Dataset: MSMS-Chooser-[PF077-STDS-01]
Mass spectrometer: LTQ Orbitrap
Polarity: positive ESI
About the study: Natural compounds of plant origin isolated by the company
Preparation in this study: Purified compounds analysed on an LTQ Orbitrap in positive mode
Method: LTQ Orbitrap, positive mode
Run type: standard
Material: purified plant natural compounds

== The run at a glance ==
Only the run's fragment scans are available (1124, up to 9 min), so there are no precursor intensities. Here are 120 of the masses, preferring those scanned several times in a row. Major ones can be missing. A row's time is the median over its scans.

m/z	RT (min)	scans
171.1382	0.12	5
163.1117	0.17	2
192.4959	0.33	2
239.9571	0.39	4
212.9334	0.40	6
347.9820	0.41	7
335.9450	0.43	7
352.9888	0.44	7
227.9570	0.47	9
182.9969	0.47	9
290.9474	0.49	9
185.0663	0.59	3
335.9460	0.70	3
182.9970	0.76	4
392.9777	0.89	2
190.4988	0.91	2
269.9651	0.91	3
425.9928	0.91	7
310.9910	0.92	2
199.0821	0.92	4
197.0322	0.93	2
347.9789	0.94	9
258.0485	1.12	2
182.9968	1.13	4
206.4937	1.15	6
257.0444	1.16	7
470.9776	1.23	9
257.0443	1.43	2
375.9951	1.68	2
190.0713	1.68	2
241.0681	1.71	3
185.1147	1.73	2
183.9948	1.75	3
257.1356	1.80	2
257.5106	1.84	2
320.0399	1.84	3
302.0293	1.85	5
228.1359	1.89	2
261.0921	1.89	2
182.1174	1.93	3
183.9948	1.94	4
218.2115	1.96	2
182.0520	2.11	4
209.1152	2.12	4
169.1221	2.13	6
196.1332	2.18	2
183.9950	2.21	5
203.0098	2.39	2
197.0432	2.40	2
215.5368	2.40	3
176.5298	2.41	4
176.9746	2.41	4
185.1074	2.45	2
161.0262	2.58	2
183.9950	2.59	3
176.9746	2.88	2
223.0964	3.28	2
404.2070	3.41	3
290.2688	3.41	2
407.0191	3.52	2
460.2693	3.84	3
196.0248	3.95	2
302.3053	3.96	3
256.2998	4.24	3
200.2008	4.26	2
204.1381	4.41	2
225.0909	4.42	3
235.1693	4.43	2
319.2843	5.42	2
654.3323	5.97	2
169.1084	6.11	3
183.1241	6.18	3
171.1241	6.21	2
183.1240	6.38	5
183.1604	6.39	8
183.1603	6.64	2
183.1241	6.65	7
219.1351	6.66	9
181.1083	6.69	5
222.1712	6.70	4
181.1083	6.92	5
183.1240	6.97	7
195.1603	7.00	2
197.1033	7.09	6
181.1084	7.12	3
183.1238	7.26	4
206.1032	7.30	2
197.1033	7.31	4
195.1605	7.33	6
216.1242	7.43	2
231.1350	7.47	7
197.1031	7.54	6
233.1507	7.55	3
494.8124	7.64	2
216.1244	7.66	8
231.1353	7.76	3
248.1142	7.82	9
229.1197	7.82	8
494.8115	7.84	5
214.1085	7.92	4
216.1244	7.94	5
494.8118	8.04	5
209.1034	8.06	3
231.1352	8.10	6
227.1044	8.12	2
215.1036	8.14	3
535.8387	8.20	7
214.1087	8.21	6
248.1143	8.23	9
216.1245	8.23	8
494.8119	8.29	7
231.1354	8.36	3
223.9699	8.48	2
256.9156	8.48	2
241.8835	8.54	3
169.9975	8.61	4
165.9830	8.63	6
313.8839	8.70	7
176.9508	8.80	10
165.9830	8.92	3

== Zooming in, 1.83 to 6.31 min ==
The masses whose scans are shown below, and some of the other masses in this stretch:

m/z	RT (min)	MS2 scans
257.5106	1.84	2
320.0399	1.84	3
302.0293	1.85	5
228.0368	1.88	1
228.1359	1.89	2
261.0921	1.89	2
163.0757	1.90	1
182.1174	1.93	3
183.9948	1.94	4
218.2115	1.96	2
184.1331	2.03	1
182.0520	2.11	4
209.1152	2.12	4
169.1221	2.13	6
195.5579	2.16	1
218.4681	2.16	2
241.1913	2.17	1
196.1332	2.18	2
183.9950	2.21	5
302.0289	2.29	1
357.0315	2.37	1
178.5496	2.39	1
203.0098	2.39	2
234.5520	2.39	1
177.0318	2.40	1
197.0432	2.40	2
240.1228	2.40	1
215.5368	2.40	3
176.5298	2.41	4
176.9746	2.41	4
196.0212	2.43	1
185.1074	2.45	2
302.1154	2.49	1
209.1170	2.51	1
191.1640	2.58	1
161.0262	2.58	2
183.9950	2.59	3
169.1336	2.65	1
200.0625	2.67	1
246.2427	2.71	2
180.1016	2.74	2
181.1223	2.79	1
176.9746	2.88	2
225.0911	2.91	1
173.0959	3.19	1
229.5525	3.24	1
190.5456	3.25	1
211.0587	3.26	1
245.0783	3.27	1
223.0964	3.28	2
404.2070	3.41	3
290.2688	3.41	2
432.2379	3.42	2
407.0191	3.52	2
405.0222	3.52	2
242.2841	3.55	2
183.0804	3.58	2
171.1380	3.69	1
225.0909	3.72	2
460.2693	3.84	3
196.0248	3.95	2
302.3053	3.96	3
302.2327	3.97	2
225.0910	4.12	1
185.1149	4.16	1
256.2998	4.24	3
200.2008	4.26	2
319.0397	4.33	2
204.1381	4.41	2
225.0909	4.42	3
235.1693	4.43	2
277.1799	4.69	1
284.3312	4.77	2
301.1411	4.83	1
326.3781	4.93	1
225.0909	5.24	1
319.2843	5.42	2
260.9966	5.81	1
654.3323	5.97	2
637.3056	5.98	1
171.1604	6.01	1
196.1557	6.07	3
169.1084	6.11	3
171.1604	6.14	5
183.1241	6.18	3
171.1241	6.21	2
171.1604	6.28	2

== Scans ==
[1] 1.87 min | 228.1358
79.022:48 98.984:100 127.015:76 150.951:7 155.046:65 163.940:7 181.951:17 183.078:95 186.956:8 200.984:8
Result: C8H23NO4P+; most likely C8H19O4P as [M+NH4]+. No structure assigned.
Fragment ions:
183.078 C6H16O4P+ loss of C2H7N
155.046 C4H12O4P+ loss of C4H11N
127.015 C2H8O4P+
98.984 H4O4P+

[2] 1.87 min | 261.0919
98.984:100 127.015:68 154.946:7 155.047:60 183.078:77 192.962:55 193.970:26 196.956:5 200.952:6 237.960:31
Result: Ranked ion formulas (unconfirmed): C13H18NaO2S+, score 0.09.

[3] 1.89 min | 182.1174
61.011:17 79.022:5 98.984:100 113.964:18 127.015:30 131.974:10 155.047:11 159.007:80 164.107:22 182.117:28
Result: The ion is C10H16NO2+. Much of the strong signal is not assigned to this ion.

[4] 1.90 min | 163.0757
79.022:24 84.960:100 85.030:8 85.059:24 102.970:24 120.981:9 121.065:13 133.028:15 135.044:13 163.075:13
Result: Ion formula probably C10H11O2+. The call may need more than this one scan.

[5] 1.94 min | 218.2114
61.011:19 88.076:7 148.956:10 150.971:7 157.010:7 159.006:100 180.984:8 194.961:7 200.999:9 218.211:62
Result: The ion is C12H28NO2+. Much of the strong signal is not assigned to this ion.

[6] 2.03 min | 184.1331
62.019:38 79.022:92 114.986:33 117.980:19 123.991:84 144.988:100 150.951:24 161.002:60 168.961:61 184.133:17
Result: Ion formula probably C10H18NO2+. This ion alone may not settle the call. Much of the strong signal is not assigned to this ion.

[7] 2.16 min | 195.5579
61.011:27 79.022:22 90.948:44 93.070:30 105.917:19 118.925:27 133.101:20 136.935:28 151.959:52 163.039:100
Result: Likely inorganic or metal-containing ion.

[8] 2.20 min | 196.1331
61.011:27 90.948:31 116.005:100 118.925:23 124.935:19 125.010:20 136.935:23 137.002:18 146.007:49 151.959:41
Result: Unknown.

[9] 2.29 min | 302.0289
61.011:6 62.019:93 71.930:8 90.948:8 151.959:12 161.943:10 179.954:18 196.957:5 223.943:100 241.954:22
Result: Likely inorganic or metal-containing ion.

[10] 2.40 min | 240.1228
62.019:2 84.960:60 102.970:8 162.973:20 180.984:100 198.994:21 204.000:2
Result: Likely inorganic or metal-containing ion.

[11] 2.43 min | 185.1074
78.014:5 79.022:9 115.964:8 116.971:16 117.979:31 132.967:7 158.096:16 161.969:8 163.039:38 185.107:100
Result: Precursor loses HCN to 158.096. By mass alone: 158.096 C11H12N+.

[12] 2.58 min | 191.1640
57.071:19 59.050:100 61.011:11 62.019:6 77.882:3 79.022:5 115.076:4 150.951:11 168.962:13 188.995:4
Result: C10H23O3+; most likely C10H22O3 as [M+H]+. No structure assigned.
Fragment ions:
59.050 C3H7O+
57.071 C4H9+

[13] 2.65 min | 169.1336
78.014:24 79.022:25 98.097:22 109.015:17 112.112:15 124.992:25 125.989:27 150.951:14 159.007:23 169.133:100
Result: By mass alone: 112.112 C7H14N+, 98.097 C6H12N+.

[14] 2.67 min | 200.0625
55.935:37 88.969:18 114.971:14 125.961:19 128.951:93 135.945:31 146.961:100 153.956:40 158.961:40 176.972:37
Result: Likely inorganic or metal-containing ion.

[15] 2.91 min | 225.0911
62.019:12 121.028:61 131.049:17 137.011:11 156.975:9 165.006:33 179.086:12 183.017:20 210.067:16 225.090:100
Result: C15H13O2+; most likely C15H12O2 as [M+H]+. No structure assigned.
Fragment ions:
225.090 C15H13O2+ (precursor)
179.086 C14H11+ loss of CH2O2
131.049 C9H7O+ loss of C6H6O
121.028 C7H5O2+
Chance of each structure for C15H12O2 [M+H]+:
0.06 Flavanone, O=C1CC(c2ccccc2)Oc2ccccc21
0.05 2'-Hydroxychalcone, O=C(C=Cc1ccccc1)c1ccccc1O
0.89 other

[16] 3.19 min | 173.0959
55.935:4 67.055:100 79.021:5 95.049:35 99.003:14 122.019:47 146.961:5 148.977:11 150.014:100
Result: Ion formula probably C12H13O+. Much of the strong signal is not assigned to this ion.

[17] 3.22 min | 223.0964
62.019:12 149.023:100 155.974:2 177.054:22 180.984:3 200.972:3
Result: [M+H]+ of C12H14O4: Diethyl phthalate, CCOC(=O)c1ccccc1C(=O)OCC. Class: Benzene and substituted derivatives.
Fragment ions:
177.054 C10H9O3+ loss of C2H6O
149.023 C8H5O3+ loss of C4H10O
Chance of each structure for C12H14O4 [M+H]+:
0.90 Diethyl phthalate, CCOC(=O)c1ccccc1C(=O)OCC
0.05 3,3-diethoxy-2-benzofuran-1-one, CCOC1(OCC)OC(=O)c2ccccc21
0.05 other

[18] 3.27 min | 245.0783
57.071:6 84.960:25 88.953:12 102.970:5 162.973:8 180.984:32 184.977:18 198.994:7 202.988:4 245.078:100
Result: Elutes with scan 17, and the two masses fit one molecule, C12H14O4, as [M+H]+ there and [M+Na]+ here. The ion is then C12H14NaO4+.

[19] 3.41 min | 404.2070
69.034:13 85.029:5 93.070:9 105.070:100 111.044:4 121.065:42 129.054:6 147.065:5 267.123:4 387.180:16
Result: C22H30NO6+; most likely C22H26O6 as [M+NH4]+. No structure assigned.
Fragment ions:
387.180 C22H27O6+ loss of NH3
147.065 C6H11O4+
129.054 C6H9O3+
121.065 C8H9O+
111.044 C6H7O2+
105.070 C8H9+
93.070 C7H9+
85.029 C4H5O2+
69.034 C4H5O+
Chance of each structure for C22H26O6 [M+NH4]+:
0.47 Cc1ccc(C2OC3COC(c4ccc(C)cc4)OC3C(C(O)CO)O2)cc1
0.09 Cc1ccc(C2OCC(C(O)C(O)C3COC(c4ccc(C)cc4)O3)O2)cc1
0.04 Cc1ccccc1C1OC2COC(c3ccccc3C)OC2C(C(O)CO)O1
0.03 Cc1ccc(C2OCC(C3OC(c4ccc(C)cc4)OC3C(O)CO)O2)cc1
0.37 other

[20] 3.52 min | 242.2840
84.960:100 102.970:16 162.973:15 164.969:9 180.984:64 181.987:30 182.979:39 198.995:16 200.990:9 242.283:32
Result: The ion is C16H36N+. Much of the strong signal is not assigned to this ion.

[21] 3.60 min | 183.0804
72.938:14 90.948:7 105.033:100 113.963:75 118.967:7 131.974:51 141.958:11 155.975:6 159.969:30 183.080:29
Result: Likely Benzophenone, O=C(c1ccccc1)c1ccccc1 (C13H10O, [M+H]+). Much of the strong signal is not assigned to this ion.

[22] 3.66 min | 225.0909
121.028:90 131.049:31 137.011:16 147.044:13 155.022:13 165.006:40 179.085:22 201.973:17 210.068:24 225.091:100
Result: C15H13O2+; most likely C15H12O2 as [M+H]+. No structure assigned.
Fragment ions:
225.091 C15H13O2+ (precursor)
179.085 C14H11+ loss of CH2O2
147.044 C9H7O2+ loss of C6H6
131.049 C9H7O+ loss of C6H6O
121.028 C7H5O2+
Chance of each structure for C15H12O2 [M+H]+:
0.09 Flavanone, O=C1CC(c2ccccc2)Oc2ccccc21
0.05 2'-Hydroxychalcone, O=C(C=Cc1ccccc1)c1ccccc1O
0.86 other

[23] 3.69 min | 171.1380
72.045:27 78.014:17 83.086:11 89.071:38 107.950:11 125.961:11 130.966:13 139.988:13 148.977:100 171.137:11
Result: Ion formula probably C10H19O2+. The call may need more than this one scan. Much of the strong signal is not assigned to this ion.

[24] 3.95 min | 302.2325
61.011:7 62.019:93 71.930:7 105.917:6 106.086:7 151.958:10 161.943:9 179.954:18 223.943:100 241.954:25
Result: By mass alone: 106.086 C4H12NO2+.

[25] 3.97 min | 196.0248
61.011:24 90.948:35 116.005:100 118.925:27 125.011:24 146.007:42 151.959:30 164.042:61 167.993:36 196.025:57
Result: Likely inorganic or metal-containing ion.

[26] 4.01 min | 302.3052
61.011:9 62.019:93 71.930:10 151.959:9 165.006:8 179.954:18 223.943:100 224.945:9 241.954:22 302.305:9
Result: The ion is C18H40NO2+. Much of the strong signal is not assigned to this ion.

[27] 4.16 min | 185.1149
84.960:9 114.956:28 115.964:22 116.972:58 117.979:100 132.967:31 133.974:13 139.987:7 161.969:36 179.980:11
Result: Likely inorganic or metal-containing ion.

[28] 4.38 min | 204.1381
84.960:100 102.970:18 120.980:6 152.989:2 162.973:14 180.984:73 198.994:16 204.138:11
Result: Likely inorganic or metal-containing ion.

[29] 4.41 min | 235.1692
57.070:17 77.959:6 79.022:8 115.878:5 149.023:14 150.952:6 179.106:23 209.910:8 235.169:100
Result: C15H23O2+; most likely C15H22O2 as [M+H]+. No structure assigned.

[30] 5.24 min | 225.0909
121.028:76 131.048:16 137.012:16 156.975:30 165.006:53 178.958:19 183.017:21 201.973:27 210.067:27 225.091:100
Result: C15H13O2+; most likely C15H12O2 as [M+H]+. No structure assigned.

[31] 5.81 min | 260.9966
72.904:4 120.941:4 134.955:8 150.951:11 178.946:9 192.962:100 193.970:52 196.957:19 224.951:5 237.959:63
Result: Likely inorganic or metal-containing ion.

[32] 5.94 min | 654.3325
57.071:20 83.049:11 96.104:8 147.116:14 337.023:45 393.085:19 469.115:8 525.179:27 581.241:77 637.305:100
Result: Ion formula probably C33H54NO8P2+.
Fragment ions:
637.305 C33H51O8P2+ loss of NH3
581.241 C29H43O8P2+ loss of C4H11N
525.179 C25H35O8P2+
469.115 C21H27O8P2+
393.085 C15H23O8P2+
147.116 C11H15+
83.049 C5H7O+
57.071 C4H9+
Chance of each structure for C33H50O8P2 [M+NH4]+:
0.51 CC(C)(C)c1ccc(OP2(=O)OCC3(CO2)COP(=O)(Oc2ccc(C(C)(C)C)cc2C(C)(C)C)OC3)c(C(C)(C)C)c1
0.49 other

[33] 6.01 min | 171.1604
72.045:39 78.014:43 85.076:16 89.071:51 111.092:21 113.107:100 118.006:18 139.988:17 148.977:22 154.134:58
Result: C8H19N4+; most likely C8H18N4 as [M+H]+. No structure assigned.

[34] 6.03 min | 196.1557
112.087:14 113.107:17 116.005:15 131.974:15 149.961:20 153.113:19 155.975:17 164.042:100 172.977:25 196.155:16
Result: Ion formula probably C9H18N5+. Much of the strong signal is not assigned to this ion.

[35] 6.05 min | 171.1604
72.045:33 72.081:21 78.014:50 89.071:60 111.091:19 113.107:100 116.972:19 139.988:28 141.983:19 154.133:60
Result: C8H19N4+; most likely C8H18N4 as [M+H]+. No structure assigned.

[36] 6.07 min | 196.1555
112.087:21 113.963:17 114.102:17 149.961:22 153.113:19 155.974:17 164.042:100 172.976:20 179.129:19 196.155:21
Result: Ion formula probably C9H18N5+. Much of the strong signal is not assigned to this ion.

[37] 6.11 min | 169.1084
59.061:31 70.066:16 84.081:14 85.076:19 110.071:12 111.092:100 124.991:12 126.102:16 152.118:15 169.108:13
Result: C7H13N4O+; most likely C7H12N4O as [M+H]+. No structure assigned.
Fragment ions:
169.108 C7H13N4O+ (precursor)
126.102 C6H12N3+ loss of HNCO
111.092 C6H11N2+ loss of CH2N2O
110.071 C5H8N3+ loss of C2H5NO
85.076 C4H9N2+ loss of C3H4N2O
84.081 C5H10N+ loss of C2H3N3O
70.066 C4H8N+ loss of C3H5N3O
59.061 C2H7N2+

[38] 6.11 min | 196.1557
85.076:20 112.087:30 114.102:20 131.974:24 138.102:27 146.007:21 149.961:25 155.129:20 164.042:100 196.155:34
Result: Ion formula probably C9H18N5+. Much of the strong signal is not assigned to this ion.

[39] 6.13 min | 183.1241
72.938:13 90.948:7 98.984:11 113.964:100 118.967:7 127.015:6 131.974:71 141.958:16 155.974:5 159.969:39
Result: Ion formula probably C8H15N4O+. This scan alone may not settle the call. Much of the strong signal is not assigned to this ion.

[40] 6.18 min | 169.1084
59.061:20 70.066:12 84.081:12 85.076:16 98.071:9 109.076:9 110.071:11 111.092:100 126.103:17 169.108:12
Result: The ion is C7H13N4O+.
Fragment ions:
169.108 C7H13N4O+ (precursor)
126.103 C6H12N3+ loss of HNCO
111.092 C6H11N2+ loss of CH2N2O
110.071 C5H8N3+ loss of C2H5NO
109.076 C6H9N2+ loss of CH4N2O
98.071 C4H8N3+ loss of C3H5NO
85.076 C4H9N2+ loss of C3H4N2O
84.081 C5H10N+ loss of C2H3N3O
70.066 C4H8N+ loss of C3H5N3O
59.061 C2H7N2+

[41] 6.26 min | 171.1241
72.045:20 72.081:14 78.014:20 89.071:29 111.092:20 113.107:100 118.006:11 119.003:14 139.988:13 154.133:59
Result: C7H15N4O+; most likely C7H14N4O as [M+H]+. No structure assigned.
Fragment ions:
113.107 C6H13N2+ loss of CH2N2O
111.092 C6H11N2+ loss of CH4N2O
89.071 C3H9N2O+ loss of C4H6N2
72.081 C4H10N+ loss of C3H5N3O
72.045 C3H6NO+ loss of C4H9N3

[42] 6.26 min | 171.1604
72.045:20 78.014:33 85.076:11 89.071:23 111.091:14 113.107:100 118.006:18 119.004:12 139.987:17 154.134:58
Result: C8H19N4+; most likely C8H18N4 as [M+H]+. No structure assigned.
Fragment ions:
154.134 C8H16N3+ loss of NH3
113.107 C6H13N2+ loss of C2H6N2
111.091 C6H11N2+ loss of C2H8N2
85.076 C4H9N2+ loss of C4H10N2

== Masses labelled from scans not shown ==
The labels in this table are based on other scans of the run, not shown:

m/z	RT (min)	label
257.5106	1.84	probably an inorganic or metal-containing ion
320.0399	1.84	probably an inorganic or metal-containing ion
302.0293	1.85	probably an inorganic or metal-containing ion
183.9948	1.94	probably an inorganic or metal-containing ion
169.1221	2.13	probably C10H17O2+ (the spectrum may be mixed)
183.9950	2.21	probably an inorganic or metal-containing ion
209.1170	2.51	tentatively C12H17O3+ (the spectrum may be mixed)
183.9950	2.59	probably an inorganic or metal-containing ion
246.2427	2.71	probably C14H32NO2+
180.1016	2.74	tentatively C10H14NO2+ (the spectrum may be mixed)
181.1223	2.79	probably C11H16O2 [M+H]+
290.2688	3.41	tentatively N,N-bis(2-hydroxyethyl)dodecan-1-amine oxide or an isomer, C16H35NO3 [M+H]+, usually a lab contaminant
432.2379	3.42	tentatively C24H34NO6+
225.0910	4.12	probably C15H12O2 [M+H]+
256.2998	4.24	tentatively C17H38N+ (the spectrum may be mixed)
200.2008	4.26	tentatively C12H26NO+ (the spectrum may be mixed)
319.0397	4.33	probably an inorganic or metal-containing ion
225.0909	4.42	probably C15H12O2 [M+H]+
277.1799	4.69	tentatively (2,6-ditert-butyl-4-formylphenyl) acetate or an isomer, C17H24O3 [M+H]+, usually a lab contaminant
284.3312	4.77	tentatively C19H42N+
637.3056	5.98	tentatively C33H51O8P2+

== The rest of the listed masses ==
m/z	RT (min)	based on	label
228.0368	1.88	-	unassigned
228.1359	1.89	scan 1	probably C8H19O4P [M+NH4]+
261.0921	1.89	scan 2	unassigned
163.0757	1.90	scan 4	tentatively C10H11O2+
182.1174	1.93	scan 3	probably C10H16NO2+ (the spectrum may be mixed)
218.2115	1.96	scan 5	probably C12H28NO2+ (the spectrum may be mixed)
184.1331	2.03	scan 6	tentatively C10H18NO2+ (the spectrum may be mixed)
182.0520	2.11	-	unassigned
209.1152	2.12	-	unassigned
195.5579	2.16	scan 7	probably an inorganic or metal-containing ion
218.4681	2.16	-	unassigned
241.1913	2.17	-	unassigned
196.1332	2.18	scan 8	unassigned
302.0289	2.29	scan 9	probably an inorganic or metal-containing ion
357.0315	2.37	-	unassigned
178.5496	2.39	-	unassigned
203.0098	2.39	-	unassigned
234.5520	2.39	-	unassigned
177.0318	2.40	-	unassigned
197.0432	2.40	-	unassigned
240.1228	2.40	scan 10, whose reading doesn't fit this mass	unassigned
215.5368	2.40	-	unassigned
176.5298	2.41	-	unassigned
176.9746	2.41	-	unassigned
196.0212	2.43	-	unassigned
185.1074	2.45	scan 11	unassigned
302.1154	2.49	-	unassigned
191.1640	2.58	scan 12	probably C10H22O3 [M+H]+
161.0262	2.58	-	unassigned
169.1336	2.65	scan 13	unassigned
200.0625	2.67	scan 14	probably an inorganic or metal-containing ion
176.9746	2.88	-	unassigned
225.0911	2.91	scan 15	probably C15H12O2 [M+H]+
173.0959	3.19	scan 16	tentatively C12H13O+ (the spectrum may be mixed)
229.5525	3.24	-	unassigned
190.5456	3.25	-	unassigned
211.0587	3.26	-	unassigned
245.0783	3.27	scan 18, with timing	probably [M+Na]+ of the molecule that gives 223.0964 (Diethyl phthalate), usually a lab contaminant
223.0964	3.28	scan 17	Diethyl phthalate, C12H14O4 [M+H]+, usually a lab contaminant
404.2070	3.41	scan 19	probably C22H26O6 [M+NH4]+
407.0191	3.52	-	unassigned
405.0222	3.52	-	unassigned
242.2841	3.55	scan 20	probably C16H36N+ (the spectrum may be mixed)
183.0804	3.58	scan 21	likely Benzophenone, C13H10O [M+H]+ (the spectrum may be mixed), usually a lab contaminant
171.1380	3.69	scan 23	tentatively C10H19O2+ (the spectrum may be mixed)
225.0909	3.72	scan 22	probably C15H12O2 [M+H]+
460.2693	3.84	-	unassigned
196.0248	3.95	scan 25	probably an inorganic or metal-containing ion
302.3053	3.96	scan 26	probably C18H40NO2+ (the spectrum may be mixed)
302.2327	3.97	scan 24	unassigned
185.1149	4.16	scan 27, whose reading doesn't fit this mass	unassigned
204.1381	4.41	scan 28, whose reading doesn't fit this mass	unassigned
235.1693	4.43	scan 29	probably C15H22O2 [M+H]+
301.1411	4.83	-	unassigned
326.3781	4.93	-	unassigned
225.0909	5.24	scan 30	probably C15H12O2 [M+H]+
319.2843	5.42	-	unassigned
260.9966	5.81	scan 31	probably an inorganic or metal-containing ion
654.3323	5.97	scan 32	tentatively C33H54NO8P2+
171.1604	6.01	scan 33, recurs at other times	probably C8H18N4 [M+H]+ (perhaps background, or a peak's tail)
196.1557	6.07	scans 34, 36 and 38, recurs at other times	tentatively C9H18N5+ (the spectrum may be mixed) (perhaps background, or a peak's tail)
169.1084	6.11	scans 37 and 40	probably C7H12N4O [M+H]+
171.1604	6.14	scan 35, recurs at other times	probably C8H18N4 [M+H]+ (perhaps background, or a peak's tail)
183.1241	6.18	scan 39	tentatively C8H15N4O+ (the spectrum may be mixed)
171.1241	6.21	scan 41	probably C7H14N4O [M+H]+
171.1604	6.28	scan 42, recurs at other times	probably C8H18N4 [M+H]+ (perhaps background, or a peak's tail)

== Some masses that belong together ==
- At 3.28 min, 2 masses probably come from one molecule, Diethyl phthalate (C12H14O4), usually a lab contaminant: 223.0964 [M+H]+ and 245.0783 [M+Na]+.